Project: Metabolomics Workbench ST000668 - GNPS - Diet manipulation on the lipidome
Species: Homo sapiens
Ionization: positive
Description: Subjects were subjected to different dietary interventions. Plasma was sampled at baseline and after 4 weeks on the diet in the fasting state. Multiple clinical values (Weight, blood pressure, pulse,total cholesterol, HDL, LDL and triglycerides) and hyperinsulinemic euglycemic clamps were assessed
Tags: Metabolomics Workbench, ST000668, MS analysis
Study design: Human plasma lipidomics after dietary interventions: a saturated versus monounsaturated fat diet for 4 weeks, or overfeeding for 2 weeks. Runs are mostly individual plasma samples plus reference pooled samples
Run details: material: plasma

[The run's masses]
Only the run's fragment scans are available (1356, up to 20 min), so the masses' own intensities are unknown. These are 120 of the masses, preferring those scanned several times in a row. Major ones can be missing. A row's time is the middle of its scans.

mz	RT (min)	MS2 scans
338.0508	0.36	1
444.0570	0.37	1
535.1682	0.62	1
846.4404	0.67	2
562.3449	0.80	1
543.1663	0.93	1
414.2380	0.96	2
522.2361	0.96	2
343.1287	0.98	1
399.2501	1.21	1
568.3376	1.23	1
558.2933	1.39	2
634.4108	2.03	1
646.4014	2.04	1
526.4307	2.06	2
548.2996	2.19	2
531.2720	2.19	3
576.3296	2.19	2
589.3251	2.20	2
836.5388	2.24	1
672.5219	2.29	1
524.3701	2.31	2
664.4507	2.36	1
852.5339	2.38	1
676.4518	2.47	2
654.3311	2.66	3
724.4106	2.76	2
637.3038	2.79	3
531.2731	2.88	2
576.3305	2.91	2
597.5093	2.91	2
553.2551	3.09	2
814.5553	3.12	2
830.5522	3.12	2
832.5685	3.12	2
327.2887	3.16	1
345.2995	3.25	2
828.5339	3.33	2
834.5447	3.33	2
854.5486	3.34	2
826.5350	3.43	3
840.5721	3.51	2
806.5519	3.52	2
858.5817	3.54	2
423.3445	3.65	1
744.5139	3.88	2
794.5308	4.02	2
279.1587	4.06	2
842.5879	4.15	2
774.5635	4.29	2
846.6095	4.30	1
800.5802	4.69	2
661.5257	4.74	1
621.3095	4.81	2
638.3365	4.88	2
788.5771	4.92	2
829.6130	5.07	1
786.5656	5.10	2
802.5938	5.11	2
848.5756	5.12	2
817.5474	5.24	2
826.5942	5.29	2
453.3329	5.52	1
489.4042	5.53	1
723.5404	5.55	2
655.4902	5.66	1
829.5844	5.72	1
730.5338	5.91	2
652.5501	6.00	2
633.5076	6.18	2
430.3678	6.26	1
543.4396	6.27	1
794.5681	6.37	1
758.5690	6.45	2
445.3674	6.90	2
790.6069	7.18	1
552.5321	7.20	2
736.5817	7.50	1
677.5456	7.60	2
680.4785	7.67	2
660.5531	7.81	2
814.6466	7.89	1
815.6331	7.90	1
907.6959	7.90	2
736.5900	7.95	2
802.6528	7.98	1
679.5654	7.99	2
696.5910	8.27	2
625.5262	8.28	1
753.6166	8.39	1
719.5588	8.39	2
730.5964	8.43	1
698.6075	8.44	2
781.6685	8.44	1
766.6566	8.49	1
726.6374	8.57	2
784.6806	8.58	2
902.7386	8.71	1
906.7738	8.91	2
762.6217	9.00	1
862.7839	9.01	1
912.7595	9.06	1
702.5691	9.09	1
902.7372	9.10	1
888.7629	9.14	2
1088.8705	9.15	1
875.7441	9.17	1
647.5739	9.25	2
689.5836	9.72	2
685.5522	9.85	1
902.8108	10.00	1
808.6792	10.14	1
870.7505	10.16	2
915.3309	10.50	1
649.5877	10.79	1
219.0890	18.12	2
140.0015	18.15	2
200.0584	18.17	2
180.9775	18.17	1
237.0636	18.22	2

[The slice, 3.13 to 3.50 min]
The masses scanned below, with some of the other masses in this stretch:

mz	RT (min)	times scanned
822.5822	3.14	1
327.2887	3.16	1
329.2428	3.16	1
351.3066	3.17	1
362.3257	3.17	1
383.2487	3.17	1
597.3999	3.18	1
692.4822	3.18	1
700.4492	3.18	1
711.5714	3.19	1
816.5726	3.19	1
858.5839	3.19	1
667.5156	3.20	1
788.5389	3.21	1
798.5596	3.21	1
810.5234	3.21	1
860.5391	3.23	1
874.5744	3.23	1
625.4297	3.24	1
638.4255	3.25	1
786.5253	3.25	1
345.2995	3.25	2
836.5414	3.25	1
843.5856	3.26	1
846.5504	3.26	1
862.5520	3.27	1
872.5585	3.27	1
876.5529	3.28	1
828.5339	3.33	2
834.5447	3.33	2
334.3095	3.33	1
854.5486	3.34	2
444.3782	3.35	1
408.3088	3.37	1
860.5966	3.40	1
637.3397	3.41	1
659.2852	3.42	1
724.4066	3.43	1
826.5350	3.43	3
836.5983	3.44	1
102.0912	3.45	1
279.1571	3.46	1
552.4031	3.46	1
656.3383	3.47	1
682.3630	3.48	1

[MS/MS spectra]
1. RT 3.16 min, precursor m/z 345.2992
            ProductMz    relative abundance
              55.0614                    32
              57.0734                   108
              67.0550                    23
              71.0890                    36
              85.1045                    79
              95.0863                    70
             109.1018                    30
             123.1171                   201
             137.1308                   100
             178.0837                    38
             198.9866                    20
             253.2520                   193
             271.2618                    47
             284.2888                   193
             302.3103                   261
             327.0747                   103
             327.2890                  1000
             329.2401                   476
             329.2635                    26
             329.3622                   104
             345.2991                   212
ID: Tentatively the lipid MG 17:0 (C20H40O4, [M+H]+). (p = 0.60).
Annotated peaks:
  95.0863 = C7H11+
  123.1171 = C9H15+
  253.2520 = C17H33O+ (loss of C3H8O3)
  271.2618 = C17H35O2+ (loss of C3H6O2)
  327.2890 = C20H39O3+ (loss of H2O)
  345.2991 = precursor

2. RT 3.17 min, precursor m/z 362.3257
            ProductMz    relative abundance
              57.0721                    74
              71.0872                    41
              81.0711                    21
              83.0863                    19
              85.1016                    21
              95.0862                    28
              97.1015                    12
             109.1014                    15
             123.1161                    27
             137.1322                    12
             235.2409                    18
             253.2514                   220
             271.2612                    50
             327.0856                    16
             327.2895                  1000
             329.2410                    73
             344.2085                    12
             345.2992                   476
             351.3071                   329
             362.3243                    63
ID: Likely the lipid MG 17:0 (C20H40O4, [M+NH4]+). (p = 0.82).
Annotated peaks:
  253.2514 = C17H33O+
  271.2612 = C17H35O2+ (loss of C3H9NO2)
  327.2895 = C20H39O3+ (loss of H2O + NH3)
  345.2992 = C20H41O4+ (loss of NH3)
  362.3243 = precursor

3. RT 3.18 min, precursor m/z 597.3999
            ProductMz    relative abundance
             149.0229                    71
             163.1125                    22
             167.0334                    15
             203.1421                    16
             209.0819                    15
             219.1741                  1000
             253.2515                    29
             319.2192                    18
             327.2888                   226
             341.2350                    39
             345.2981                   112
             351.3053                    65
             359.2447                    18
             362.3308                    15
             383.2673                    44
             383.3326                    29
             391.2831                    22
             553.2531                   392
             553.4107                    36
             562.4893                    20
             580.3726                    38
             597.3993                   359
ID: [M+NH4]+ of C34H49N3O5; best candidate, uncertain: Cn1c(=O)n(Cc2cc(C(C)(C)C)c(O)c(C(C)(C)C)c2)c(=O)n(Cc2cc(C(C)(C)C)c(O)c(C(C)(C)C)c2)c1=O. (p = 0.61).
Candidates for C34H49N3O5 [M+NH4]+, with the chance of each:
  Cn1c(=O)n(Cc2cc(C(C)(C)C)c(O)c(C(C)(C)C)c2)c(=O)n(Cc2cc(C(C)(C)C)c(O)c(C(C)(C)C)c2)c1=O, p=0.61
  not listed, p=0.39
Annotated peaks:
  149.0229 = C8H5O3+
  219.1741 = C15H23O+
  327.2888 = C20H39O3+
  351.3053 = C26H39+
  383.2673 = C24H35N2O2+
  597.3993 = precursor

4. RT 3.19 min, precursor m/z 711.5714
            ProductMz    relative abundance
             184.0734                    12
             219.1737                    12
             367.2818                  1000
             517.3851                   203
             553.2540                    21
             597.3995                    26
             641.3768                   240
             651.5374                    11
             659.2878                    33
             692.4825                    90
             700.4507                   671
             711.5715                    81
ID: Appears at about the same time as scan 2, and the two masses fit one molecule, C20H40O4, as [M+NH4]+ there and [2M+Na]+ here. That would make the ion C40H80NaO8+.

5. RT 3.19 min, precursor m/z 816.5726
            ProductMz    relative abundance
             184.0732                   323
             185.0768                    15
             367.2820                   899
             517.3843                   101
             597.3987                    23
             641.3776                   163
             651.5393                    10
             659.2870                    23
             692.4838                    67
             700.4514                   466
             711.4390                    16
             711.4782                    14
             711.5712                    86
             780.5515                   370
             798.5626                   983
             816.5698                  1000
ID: Neutral losses: H2O to 798.5626, 2 H2O to 780.5515.

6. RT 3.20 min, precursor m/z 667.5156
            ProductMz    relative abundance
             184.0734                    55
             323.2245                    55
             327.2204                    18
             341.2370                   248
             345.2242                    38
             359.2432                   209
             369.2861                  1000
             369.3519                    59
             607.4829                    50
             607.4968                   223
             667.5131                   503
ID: Tentative formulas, best first: C38H72N2O5P+, score 0.13. Neutral losses: C2H4O2 to 607.4968.

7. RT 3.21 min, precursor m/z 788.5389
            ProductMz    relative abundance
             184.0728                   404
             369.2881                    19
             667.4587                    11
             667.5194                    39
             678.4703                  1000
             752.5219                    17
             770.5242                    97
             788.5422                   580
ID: Ion C42H79NO10P+, likely [M+H]+ of C42H78NO10P; structure open. (p = 0.74). Class: Glycerophospholipids.
Annotated peaks:
  678.4703 = C35H69NO9P+
  788.5422 = precursor

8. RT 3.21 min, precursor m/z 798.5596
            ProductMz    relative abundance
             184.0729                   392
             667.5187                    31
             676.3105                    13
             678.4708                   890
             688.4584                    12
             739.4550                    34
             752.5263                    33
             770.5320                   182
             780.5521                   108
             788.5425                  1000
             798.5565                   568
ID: Neutral losses: H2O to 780.5521, C2H4 to 770.5320.

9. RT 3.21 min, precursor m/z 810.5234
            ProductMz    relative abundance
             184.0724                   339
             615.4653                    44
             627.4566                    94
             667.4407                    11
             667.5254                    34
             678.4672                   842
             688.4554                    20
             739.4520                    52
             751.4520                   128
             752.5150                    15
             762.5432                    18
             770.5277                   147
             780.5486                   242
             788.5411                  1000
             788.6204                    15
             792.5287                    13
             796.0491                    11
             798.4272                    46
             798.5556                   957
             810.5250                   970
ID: Comes out with scan 7, and together they fit one molecule, C42H78NO10P, as [M+H]+ there and [M+Na]+ here. That would make the ion C42H78NNaO10P+.

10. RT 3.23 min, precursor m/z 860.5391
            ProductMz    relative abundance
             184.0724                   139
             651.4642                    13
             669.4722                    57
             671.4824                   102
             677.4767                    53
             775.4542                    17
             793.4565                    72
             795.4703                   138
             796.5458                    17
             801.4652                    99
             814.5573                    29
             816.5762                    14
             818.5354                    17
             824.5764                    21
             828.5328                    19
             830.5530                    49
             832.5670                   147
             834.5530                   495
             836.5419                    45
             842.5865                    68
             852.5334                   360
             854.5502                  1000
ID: Ion formula probably C46H80NNaO10P+. This ion alone may not settle the call. Much of the strong signal is not assigned to this ion.

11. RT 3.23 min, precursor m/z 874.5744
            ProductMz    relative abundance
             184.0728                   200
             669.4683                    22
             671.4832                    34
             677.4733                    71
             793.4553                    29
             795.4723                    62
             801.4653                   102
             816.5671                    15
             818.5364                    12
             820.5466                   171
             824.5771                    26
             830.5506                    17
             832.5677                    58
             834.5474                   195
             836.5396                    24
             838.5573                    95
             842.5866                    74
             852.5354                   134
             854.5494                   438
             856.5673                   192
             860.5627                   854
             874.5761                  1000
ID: Neutral losses: H2O to 856.5673, 2 H2O to 838.5573, 3 H2O to 820.5466.

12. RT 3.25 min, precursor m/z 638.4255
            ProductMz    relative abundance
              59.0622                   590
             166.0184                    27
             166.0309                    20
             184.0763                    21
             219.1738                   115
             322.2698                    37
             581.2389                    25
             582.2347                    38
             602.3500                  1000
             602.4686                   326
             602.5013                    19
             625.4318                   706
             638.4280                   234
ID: Ion formula probably C36H56N5O5+. This ion alone may not settle the call. Much of the strong signal is not assigned to this ion.

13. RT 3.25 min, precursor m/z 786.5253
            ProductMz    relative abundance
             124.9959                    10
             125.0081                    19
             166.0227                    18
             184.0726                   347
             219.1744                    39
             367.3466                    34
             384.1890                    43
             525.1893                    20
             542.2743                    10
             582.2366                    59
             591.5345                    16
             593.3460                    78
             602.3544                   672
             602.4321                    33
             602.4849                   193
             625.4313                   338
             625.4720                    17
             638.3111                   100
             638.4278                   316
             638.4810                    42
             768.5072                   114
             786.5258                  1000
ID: Likely the lipid PC 34:4;O2 (C42H76NO10P, [M+H]+). (p = 0.76).
Annotated peaks:
  219.1744 = C15H23O+
  593.3460 = C29H54O10P+
  602.3544 = C31H55O9P+•
  786.5258 = precursor

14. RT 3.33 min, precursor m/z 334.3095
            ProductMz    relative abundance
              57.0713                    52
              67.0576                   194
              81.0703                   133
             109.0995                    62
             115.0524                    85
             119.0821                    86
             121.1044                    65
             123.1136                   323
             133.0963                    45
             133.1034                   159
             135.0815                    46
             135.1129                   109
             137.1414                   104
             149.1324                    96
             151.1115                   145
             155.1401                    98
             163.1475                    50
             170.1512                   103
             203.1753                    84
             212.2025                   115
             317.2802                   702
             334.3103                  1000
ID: Ion formula probably C22H40NO+.

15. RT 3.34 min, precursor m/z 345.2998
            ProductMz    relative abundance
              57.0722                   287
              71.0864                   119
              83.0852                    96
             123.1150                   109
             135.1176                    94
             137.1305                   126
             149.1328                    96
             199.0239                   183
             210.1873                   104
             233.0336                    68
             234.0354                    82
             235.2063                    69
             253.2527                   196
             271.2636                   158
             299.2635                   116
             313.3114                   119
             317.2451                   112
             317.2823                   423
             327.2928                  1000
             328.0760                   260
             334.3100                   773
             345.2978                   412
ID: Ion formula C20H41O4+; adduct and structure open. Much of the strong signal is not assigned to this ion.

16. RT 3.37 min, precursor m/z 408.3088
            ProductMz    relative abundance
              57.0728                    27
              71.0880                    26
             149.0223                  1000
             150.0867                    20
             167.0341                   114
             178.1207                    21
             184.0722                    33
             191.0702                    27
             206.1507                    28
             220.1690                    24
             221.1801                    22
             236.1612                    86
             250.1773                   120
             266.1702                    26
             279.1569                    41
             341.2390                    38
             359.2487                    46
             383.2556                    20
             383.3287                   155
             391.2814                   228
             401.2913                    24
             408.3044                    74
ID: Ion C24H42NO4+, likely [M+NH4]+ of C24H38O4; structure open. (p = 0.84). Class: Benzene and substituted derivatives.
Annotated peaks:
  149.0223 = C8H5O3+
  167.0341 = C8H7O4+
  391.2814 = C24H39O4+ (loss of NH3)

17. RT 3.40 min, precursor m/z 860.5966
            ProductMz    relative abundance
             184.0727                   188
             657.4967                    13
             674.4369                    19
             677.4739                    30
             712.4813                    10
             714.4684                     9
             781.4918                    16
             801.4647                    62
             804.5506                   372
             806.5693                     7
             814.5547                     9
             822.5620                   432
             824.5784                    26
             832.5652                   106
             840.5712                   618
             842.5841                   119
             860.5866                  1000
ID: Neutral losses: H2O to 842.5841, C2H4 to 832.5652.

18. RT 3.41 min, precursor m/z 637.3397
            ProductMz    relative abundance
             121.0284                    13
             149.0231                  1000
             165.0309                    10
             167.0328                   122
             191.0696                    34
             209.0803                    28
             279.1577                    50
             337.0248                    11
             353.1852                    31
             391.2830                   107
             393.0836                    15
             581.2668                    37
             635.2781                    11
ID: Tentative formulas, best first: C34H55O7P2+, score 0.36.

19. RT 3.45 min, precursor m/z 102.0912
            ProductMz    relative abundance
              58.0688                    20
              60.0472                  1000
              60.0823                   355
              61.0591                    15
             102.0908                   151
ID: Ion formula probably C5H12NO+. Much of the strong signal is not assigned to this ion.

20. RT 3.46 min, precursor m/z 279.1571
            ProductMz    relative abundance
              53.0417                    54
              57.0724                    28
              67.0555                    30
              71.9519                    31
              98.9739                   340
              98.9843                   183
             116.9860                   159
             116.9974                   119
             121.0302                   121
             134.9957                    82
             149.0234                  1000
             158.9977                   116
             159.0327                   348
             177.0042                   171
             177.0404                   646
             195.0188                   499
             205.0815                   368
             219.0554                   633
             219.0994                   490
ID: Ion C16H23O4+, likely [M+H]+ of C16H22O4; structure open. Much of the strong signal is not assigned to this ion.

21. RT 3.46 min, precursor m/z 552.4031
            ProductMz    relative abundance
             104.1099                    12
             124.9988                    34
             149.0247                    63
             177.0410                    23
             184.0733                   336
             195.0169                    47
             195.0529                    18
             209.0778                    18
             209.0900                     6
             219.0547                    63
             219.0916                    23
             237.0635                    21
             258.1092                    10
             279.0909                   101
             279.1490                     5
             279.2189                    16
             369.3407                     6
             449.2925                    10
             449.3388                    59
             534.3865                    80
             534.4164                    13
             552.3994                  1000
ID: Ion formula C28H59NO7P+; adduct and structure open. (p = 0.96). Class: Glycerophospholipids.
Annotated peaks:
  124.9988 = C2H6O4P+
  449.3388 = C24H50O5P+
  552.3994 = precursor

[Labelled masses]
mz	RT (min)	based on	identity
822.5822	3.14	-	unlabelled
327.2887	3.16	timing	probably [M+H-H2O]+ of the molecule that gives 362.3257 (likely MG 17:0)
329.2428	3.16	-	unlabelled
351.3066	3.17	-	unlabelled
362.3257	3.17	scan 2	likely MG 17:0, C20H40O4 [M+NH4]+
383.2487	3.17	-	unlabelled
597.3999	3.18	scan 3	tentatively Cn1c(=O)n(Cc2cc(C(C)(C)C)c(O)c(C(C)(C)C)c2)c(=O)n(Cc2cc(C(C)(C)C)c(O)c(C(C)(C)C)c2)c1=O, C34H49N3O5 [M+NH4]+, usually a lab contaminant
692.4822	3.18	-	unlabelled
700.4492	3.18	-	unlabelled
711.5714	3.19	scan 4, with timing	probably [2M+Na]+ of the molecule that gives 362.3257 (likely MG 17:0)
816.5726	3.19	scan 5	unlabelled
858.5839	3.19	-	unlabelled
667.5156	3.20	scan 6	unlabelled
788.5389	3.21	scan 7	probably C42H78NO10P [M+H]+
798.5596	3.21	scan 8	unlabelled
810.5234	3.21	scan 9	tentatively C42H78NNaO10P+
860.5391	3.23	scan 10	tentatively C46H80NNaO10P+ (the spectrum may be mixed)
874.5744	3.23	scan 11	unlabelled
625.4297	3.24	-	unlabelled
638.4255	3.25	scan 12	tentatively C36H56N5O5+ (the spectrum may be mixed)
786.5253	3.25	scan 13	likely PC 34:4;O2, C42H76NO10P [M+H]+
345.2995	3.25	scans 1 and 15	tentatively MG 17:0, C20H40O4 [M+H]+
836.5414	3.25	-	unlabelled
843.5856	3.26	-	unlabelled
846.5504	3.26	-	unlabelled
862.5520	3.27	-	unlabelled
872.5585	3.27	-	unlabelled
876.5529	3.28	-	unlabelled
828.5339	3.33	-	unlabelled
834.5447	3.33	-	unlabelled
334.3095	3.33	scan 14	tentatively C22H40NO+
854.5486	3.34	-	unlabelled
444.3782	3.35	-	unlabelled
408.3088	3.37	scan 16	probably C24H38O4 [M+NH4]+
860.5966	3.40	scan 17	unlabelled
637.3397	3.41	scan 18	unlabelled
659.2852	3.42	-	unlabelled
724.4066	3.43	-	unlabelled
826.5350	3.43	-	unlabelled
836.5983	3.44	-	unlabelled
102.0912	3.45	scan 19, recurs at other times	tentatively C5H12NO+ (the spectrum may be mixed) (perhaps background, or a peak's tail)
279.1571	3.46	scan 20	probably C16H22O4 [M+H]+ (the spectrum may be mixed)
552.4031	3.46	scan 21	C28H59NO7P+
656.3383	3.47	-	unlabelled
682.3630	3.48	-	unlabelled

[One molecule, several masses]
- At 3.17 min, 3 masses probably come from one molecule, likely MG 17:0 (C20H40O4): 362.3257 [M+NH4]+, 327.2887 [M+H-H2O]+ and 711.5714 [2M+Na]+.